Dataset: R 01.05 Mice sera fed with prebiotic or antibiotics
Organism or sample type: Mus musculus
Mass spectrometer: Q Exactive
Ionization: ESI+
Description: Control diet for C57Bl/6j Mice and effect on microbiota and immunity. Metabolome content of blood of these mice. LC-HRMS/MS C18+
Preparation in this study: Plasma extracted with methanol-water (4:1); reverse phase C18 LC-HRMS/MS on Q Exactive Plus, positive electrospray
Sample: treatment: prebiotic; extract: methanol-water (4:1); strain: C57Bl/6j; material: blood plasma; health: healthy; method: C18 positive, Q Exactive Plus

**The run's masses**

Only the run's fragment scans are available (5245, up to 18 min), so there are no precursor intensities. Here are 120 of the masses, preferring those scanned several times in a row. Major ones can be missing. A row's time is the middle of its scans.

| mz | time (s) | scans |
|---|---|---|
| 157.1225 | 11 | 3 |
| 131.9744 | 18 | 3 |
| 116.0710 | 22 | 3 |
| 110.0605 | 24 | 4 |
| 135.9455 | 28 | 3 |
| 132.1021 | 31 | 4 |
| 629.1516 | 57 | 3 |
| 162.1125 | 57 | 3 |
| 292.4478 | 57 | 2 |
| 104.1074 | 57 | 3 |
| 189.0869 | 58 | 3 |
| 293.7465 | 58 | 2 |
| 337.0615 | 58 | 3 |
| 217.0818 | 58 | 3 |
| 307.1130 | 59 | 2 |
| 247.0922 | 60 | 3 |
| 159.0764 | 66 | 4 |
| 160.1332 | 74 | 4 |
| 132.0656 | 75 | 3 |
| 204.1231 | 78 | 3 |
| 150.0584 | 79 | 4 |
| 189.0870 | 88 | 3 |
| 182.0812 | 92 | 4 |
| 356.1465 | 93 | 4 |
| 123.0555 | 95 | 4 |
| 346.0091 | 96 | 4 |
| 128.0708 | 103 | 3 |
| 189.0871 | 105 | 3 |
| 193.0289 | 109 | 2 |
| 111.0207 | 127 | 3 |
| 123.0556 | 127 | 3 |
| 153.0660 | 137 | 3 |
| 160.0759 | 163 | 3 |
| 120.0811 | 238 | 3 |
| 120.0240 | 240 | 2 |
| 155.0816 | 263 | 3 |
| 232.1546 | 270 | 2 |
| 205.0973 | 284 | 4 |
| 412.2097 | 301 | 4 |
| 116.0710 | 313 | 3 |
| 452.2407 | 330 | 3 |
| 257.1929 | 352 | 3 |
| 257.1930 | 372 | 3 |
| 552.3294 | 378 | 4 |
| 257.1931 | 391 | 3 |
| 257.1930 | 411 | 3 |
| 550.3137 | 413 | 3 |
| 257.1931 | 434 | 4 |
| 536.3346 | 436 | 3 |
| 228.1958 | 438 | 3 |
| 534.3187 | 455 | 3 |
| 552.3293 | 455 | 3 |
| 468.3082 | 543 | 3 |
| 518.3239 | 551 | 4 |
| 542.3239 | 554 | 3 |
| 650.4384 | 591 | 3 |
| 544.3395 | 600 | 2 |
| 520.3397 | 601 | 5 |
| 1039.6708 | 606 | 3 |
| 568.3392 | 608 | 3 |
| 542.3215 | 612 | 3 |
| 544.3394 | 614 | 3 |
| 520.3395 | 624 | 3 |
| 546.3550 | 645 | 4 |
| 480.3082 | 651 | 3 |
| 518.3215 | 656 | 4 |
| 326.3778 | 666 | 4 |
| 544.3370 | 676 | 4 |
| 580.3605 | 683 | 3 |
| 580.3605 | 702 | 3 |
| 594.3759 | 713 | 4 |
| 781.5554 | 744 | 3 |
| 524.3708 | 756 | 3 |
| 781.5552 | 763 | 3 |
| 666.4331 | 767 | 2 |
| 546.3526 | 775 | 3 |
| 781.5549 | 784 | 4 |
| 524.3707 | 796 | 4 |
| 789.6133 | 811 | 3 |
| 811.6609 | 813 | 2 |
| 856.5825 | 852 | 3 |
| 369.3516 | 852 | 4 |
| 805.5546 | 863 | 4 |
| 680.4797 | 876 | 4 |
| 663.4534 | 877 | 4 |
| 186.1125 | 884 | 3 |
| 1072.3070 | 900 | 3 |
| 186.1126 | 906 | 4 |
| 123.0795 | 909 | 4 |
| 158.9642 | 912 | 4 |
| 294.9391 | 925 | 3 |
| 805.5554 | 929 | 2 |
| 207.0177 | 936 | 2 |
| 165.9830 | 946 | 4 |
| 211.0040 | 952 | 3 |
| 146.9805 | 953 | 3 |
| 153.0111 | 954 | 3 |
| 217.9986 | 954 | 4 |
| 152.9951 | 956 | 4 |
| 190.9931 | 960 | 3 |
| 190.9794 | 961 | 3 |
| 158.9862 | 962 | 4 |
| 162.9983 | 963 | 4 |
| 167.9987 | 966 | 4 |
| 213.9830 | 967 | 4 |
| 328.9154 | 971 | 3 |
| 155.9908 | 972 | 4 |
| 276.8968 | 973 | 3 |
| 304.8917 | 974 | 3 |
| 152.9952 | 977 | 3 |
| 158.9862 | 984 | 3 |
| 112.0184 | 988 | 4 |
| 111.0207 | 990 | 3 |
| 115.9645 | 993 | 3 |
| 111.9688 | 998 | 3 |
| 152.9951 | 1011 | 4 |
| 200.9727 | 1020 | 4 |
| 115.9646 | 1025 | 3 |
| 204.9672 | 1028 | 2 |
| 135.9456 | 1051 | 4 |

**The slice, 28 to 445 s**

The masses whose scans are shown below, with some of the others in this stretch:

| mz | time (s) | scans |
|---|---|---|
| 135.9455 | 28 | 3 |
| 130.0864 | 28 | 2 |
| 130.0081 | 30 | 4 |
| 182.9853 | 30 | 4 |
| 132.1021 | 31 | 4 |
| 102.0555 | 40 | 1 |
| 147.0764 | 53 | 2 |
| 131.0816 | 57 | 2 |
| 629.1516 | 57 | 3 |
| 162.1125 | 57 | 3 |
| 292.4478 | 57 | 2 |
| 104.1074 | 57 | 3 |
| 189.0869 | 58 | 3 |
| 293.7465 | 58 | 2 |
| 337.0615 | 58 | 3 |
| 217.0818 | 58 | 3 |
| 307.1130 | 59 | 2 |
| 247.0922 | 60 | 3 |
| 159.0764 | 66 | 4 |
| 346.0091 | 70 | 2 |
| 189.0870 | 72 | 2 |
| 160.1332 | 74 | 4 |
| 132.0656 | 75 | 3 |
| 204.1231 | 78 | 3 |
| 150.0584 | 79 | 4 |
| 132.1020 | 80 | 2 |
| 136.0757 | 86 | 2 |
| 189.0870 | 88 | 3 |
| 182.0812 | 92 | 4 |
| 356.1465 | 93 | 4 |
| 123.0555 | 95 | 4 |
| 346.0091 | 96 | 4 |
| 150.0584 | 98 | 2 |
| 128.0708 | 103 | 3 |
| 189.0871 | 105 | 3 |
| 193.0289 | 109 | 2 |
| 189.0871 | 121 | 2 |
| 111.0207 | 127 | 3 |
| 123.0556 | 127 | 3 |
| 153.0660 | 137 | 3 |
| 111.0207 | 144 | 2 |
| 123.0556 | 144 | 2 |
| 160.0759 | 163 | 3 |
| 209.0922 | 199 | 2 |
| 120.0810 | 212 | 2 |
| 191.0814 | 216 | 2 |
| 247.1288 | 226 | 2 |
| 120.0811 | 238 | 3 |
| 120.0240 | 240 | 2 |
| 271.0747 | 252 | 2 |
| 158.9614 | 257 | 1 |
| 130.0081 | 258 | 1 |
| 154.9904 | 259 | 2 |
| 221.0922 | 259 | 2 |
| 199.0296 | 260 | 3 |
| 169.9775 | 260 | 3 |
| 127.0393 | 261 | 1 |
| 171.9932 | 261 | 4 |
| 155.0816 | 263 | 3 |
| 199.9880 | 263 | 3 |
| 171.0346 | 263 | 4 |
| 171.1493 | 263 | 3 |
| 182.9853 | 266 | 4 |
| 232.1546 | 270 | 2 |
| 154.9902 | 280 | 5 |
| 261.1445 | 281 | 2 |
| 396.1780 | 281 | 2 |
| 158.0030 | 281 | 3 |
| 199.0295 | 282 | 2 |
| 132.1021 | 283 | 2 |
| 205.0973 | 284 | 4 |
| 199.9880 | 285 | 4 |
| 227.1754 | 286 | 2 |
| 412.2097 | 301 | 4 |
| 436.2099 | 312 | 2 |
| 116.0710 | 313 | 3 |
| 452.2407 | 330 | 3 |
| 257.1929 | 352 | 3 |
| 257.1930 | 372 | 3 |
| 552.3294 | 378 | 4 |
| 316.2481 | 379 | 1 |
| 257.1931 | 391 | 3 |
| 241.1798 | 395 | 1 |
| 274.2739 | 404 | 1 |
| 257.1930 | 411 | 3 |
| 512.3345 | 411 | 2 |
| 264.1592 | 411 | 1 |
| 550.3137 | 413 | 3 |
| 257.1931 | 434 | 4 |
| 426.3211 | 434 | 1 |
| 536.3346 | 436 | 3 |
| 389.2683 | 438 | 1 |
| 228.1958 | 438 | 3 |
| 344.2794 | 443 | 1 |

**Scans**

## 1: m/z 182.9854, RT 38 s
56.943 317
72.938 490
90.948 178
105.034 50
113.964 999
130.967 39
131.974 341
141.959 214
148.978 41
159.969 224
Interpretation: Reads as inorganic or metal-containing ion.

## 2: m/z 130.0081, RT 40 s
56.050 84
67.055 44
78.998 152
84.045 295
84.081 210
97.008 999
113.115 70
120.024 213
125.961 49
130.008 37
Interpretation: Probably not a sample metabolite as such: aluminium adduct ion, AlC3H5NO3+.

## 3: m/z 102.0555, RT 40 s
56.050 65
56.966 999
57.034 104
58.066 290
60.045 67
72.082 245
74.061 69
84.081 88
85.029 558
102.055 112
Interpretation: Likely formula C4H7NO2 ([M+H]+, ion C4H8NO2+). Much of the strong signal is not assigned to this ion.

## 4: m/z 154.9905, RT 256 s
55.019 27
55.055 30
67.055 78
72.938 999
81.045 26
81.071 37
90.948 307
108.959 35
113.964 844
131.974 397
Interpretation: Reads as inorganic or metal-containing ion.

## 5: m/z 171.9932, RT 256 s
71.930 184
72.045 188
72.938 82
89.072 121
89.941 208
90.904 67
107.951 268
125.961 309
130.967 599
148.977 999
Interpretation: Reads as inorganic or metal-containing ion.

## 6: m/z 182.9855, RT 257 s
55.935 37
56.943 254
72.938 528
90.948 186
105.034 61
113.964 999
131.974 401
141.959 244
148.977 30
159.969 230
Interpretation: Reads as inorganic or metal-containing ion.

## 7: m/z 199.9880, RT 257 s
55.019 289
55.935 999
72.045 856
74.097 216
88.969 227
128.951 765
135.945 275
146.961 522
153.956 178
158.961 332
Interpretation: Reads as inorganic or metal-containing ion.

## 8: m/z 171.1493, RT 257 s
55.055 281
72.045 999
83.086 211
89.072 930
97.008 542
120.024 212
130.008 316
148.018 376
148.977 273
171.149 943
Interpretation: Likely formula C9H18N2O ([M+H]+, ion C9H19N2O+).
Assigned peaks:
55.055 C4H7+
72.045 C3H6NO+
83.086 C6H11+
89.072 C3H9N2O+
171.149 C9H19N2O+ (precursor)
Ranked candidates for C9H18N2O [M+H]+:
0.42 3-Cyclohexyl-1,1-dimethylurea, CN(C)C(=O)NC1CCCCC1
0.58 other

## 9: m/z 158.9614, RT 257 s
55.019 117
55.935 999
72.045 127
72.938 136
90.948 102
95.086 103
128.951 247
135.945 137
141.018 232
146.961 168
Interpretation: Reads as salt cluster ion.

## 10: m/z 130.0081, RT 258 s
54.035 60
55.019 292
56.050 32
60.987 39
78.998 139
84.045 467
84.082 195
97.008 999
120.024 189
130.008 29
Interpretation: Probably not a sample metabolite as such: aluminium adduct ion, AlC3H5NO3+.

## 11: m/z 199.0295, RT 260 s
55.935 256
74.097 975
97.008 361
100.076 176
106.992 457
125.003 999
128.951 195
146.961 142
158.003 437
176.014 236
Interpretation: No confident match or formula.

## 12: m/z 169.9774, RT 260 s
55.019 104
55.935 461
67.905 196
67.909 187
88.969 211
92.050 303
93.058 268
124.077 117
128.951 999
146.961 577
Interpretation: Reads as inorganic or metal-containing ion.

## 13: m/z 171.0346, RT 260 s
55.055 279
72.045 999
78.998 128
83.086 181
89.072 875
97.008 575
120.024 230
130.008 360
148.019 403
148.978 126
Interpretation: By mass alone: 55.055 C4H7+.

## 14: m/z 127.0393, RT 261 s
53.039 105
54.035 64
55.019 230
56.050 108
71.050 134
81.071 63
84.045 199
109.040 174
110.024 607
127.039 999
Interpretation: The ion is C6H7O3+.

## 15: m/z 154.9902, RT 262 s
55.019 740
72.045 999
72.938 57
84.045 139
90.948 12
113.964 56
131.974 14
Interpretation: By mass alone: 55.019 C3H3O+.

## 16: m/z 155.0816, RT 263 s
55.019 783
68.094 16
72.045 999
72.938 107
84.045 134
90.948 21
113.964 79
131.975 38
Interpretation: Likely N-N--Methylenebisacrylamide, C=CC(=O)NCNC(=O)C=C (C7H10N2O2, [M+H]+).
Assigned peaks:
55.019 C3H3O+
72.045 C3H6NO+
84.045 C4H6NO+ from *CNC(=O)C=C
Ranked candidates for C7H10N2O2 [M+H]+:
0.85 N-N--Methylenebisacrylamide, C=CC(=O)NCNC(=O)C=C
0.03 N-[[(Z)-prop-1-enyl]carbamoyl]prop-2-enamide, C=CC(=O)NC(=O)NC=CC
0.12 other

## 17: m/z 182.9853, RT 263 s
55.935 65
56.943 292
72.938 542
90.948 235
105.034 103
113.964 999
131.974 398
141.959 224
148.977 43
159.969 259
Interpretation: Reads as inorganic or metal-containing ion.

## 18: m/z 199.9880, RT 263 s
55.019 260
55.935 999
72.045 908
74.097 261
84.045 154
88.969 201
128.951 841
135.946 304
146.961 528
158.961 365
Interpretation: Reads as inorganic or metal-containing ion.

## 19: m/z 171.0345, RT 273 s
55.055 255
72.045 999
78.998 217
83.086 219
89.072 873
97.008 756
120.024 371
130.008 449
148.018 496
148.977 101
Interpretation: By mass alone: 55.055 C4H7+.

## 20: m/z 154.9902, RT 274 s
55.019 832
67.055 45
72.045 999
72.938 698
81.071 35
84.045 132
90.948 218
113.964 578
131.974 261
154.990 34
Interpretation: By mass alone: 55.019 C3H3O+.

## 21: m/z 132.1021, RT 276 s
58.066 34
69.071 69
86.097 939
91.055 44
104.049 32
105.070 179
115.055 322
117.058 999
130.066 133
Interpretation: Likely formula C6H13NO2 ([M+H]+, ion C6H14NO2+).

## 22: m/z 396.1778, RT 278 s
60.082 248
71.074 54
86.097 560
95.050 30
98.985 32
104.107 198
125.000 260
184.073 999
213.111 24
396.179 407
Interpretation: Ranked ion formulas (unconfirmed): C16H31NO8P+ 0.58; C21H27NNaO5+ 0.25. If C16H31NO8P+: peaks explained: 184.073 C5H15NO4P+, 125.000 C2H6O4P+.

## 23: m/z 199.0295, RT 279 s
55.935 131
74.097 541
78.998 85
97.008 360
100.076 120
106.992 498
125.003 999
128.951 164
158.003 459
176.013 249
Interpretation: No annotation.

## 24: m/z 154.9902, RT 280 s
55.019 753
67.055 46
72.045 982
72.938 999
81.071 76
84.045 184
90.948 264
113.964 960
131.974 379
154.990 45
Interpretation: Probably not a sample metabolite as such: iron adduct ion, FeC4H7N2O+. This scan alone may not settle the call.

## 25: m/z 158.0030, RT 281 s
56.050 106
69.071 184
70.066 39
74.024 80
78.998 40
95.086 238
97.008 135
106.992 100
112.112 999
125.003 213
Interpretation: No confident match or formula.

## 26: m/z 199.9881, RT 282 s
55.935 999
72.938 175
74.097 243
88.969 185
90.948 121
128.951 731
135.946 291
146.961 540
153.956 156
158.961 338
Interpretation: Reads as inorganic or metal-containing ion.

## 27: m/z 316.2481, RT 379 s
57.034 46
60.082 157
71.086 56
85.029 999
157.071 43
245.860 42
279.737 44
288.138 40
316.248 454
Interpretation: The ion is C17H34NO4+. Class: Fatty Acyls.
Assigned peaks:
57.034 C3H5O+
60.082 C3H10N+
71.086 C5H11+
85.029 C4H5O2+
316.248 C17H34NO4+ (precursor)

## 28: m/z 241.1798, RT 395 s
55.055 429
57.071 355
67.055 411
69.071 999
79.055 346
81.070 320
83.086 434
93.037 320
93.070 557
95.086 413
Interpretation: The ion is C14H25O3+.
Assigned peaks:
55.055 C4H7+
57.071 C4H9+
67.055 C5H7+
69.071 C5H9+
79.055 C6H7+
81.070 C6H9+
83.086 C6H11+
93.070 C7H9+
95.086 C7H11+

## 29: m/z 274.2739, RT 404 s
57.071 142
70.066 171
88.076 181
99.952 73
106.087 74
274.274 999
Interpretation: The ion is C16H36NO2+.
Assigned peaks:
57.071 C4H9+
70.066 C4H8N+
88.076 C4H10NO+
106.087 C4H12NO2+
274.274 C16H36NO2+ (precursor)

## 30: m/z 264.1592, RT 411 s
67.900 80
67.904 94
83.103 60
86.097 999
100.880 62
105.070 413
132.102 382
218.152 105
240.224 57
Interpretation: Likely formula C15H21NO3 ([M+H]+, ion C15H22NO3+). Class: Carboxylic acids and derivatives.
Assigned peaks:
86.097 C5H12N+
105.070 C8H9+
132.102 C6H14NO2+

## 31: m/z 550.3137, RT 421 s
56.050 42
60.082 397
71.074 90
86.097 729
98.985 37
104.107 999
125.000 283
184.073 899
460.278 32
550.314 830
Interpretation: The ion is C26H49NO9P+. Class: Glycerophospholipids.
Assigned peaks:
56.050 C3H6N+
60.082 C3H10N+
86.097 C5H12N+
104.107 C5H14NO+
125.000 C2H6O4P+
184.073 C5H15NO4P+
550.314 C26H49NO9P+ (precursor)

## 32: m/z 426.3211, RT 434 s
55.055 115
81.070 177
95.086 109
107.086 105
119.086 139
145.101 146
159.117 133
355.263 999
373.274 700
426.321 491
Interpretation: Neutral formula C24H40O5 ([M+NH4]+); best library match cholic acid, SMILES CC(CCC(=O)O)C1CCC2C3C(O)CC4CC(O)CCC4(C)C3CC(O)C12C.
Assigned peaks:
55.055 C4H7+
81.070 C6H9+
95.086 C7H11+
107.086 C8H11+
119.086 C9H11+
145.101 C11H13+
159.117 C12H15+
373.274 C24H37O3+
426.321 C24H44NO5+ (precursor)

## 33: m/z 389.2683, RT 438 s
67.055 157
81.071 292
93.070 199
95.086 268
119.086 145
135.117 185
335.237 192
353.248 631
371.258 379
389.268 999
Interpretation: The ion is C24H37O4+. Class: Steroids and steroid derivatives.
Assigned peaks:
67.055 C5H7+
81.071 C6H9+
93.070 C7H9+
95.086 C7H11+
119.086 C9H11+
135.117 C10H15+
353.248 C24H33O2+
389.268 C24H37O4+ (precursor)

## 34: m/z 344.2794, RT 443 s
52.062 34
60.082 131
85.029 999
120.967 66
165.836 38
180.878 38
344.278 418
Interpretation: The ion is C19H38NO4+. Class: Fatty Acyls.
Assigned peaks:
60.082 C3H10N+
85.029 C4H5O2+
344.278 C19H38NO4+ (precursor)

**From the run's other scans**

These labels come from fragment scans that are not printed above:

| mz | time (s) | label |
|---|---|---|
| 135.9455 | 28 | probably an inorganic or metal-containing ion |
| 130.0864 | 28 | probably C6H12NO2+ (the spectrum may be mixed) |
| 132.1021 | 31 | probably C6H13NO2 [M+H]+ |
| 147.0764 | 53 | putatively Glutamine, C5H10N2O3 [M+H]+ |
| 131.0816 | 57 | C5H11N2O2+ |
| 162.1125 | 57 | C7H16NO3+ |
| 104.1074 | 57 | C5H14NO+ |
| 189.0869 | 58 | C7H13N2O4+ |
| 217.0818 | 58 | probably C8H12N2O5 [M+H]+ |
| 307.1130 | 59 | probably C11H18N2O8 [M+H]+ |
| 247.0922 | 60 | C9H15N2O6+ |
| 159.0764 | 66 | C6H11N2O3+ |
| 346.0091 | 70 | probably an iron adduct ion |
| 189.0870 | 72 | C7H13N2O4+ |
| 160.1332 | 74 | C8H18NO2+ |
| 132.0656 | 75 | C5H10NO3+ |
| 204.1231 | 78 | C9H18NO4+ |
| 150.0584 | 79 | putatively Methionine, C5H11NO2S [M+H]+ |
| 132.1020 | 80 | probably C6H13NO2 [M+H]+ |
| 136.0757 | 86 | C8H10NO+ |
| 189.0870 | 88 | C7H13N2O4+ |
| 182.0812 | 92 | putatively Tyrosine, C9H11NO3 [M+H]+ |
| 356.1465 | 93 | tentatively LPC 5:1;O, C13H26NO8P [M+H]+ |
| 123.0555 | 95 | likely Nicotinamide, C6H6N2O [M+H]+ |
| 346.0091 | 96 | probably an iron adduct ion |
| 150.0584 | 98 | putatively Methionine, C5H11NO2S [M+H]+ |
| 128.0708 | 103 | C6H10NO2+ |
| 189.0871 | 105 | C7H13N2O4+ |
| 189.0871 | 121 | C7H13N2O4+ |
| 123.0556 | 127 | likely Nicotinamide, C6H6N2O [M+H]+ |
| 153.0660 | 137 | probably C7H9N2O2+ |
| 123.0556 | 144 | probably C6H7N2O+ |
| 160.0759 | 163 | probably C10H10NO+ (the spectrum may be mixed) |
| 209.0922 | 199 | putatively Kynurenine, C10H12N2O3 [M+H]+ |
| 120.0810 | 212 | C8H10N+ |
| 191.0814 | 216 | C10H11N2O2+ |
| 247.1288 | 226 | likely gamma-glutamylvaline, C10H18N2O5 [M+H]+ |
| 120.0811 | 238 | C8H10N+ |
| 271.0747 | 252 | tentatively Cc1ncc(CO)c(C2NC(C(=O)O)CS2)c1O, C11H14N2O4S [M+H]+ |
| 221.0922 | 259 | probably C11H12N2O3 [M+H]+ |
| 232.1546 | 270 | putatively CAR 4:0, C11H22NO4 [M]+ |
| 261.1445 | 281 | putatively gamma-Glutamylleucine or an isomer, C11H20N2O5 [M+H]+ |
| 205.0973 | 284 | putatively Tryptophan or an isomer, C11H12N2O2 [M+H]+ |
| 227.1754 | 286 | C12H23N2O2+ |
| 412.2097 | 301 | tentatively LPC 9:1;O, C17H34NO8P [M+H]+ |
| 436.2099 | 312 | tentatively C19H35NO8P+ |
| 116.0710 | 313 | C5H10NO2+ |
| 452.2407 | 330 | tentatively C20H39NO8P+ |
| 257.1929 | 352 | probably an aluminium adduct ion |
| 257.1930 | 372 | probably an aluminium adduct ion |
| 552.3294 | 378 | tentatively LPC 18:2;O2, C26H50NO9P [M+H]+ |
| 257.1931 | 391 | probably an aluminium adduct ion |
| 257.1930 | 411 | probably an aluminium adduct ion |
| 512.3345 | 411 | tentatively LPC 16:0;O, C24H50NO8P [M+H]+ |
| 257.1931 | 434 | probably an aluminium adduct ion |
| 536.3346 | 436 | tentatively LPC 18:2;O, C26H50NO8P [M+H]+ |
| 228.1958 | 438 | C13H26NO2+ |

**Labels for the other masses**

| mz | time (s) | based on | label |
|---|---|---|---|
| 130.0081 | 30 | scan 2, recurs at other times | probably an aluminium adduct ion (perhaps background, or a peak's tail) |
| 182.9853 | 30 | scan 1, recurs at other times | probably an inorganic or metal-containing ion (perhaps background, or a peak's tail) |
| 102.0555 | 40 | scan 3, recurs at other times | probably C4H7NO2 [M+H]+ (the spectrum may be mixed) (perhaps background, or a peak's tail) |
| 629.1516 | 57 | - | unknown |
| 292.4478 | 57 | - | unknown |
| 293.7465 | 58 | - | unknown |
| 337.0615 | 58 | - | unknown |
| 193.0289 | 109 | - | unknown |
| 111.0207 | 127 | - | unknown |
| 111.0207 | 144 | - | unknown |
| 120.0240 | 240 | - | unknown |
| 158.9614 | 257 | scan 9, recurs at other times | probably a salt cluster ion (perhaps background, or a peak's tail) |
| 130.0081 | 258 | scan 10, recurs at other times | probably an aluminium adduct ion (perhaps background, or a peak's tail) |
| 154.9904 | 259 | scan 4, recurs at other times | probably an inorganic or metal-containing ion (perhaps background, or a peak's tail) |
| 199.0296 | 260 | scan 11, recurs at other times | unknown (perhaps background, or a peak's tail) |
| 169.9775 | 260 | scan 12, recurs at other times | probably an inorganic or metal-containing ion (perhaps background, or a peak's tail) |
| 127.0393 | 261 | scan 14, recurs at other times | probably C6H7O3+ (perhaps background, or a peak's tail) |
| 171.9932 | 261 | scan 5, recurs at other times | probably an inorganic or metal-containing ion (perhaps background, or a peak's tail) |
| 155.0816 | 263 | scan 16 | likely N-N--Methylenebisacrylamide, C7H10N2O2 [M+H]+ |
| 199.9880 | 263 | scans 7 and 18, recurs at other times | probably an inorganic or metal-containing ion (perhaps background, or a peak's tail) |
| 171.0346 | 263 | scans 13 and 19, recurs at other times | unknown (perhaps background, or a peak's tail) |
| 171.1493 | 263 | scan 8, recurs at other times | probably C9H18N2O [M+H]+ (perhaps background, or a peak's tail) |
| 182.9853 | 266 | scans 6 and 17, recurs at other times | probably an inorganic or metal-containing ion (perhaps background, or a peak's tail) |
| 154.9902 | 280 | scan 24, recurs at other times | probably an iron adduct ion (perhaps background, or a peak's tail) |
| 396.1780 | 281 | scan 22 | unknown |
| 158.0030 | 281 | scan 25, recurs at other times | unknown (perhaps background, or a peak's tail) |
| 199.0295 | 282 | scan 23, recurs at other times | unknown (perhaps background, or a peak's tail) |
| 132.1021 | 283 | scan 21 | probably C6H13NO2 [M+H]+ |
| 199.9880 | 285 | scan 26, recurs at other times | probably an inorganic or metal-containing ion (perhaps background, or a peak's tail) |
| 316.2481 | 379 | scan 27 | C17H34NO4+ |
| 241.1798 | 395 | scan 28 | C14H25O3+ |
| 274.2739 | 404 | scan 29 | C16H36NO2+ |
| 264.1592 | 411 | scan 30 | probably C15H21NO3 [M+H]+ |
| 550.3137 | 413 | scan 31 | C26H49NO9P+ |
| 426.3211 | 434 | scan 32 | putatively cholic acid, C24H40O5 [M+NH4]+ |
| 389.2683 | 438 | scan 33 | C24H37O4+ |
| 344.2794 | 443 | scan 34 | C19H38NO4+ |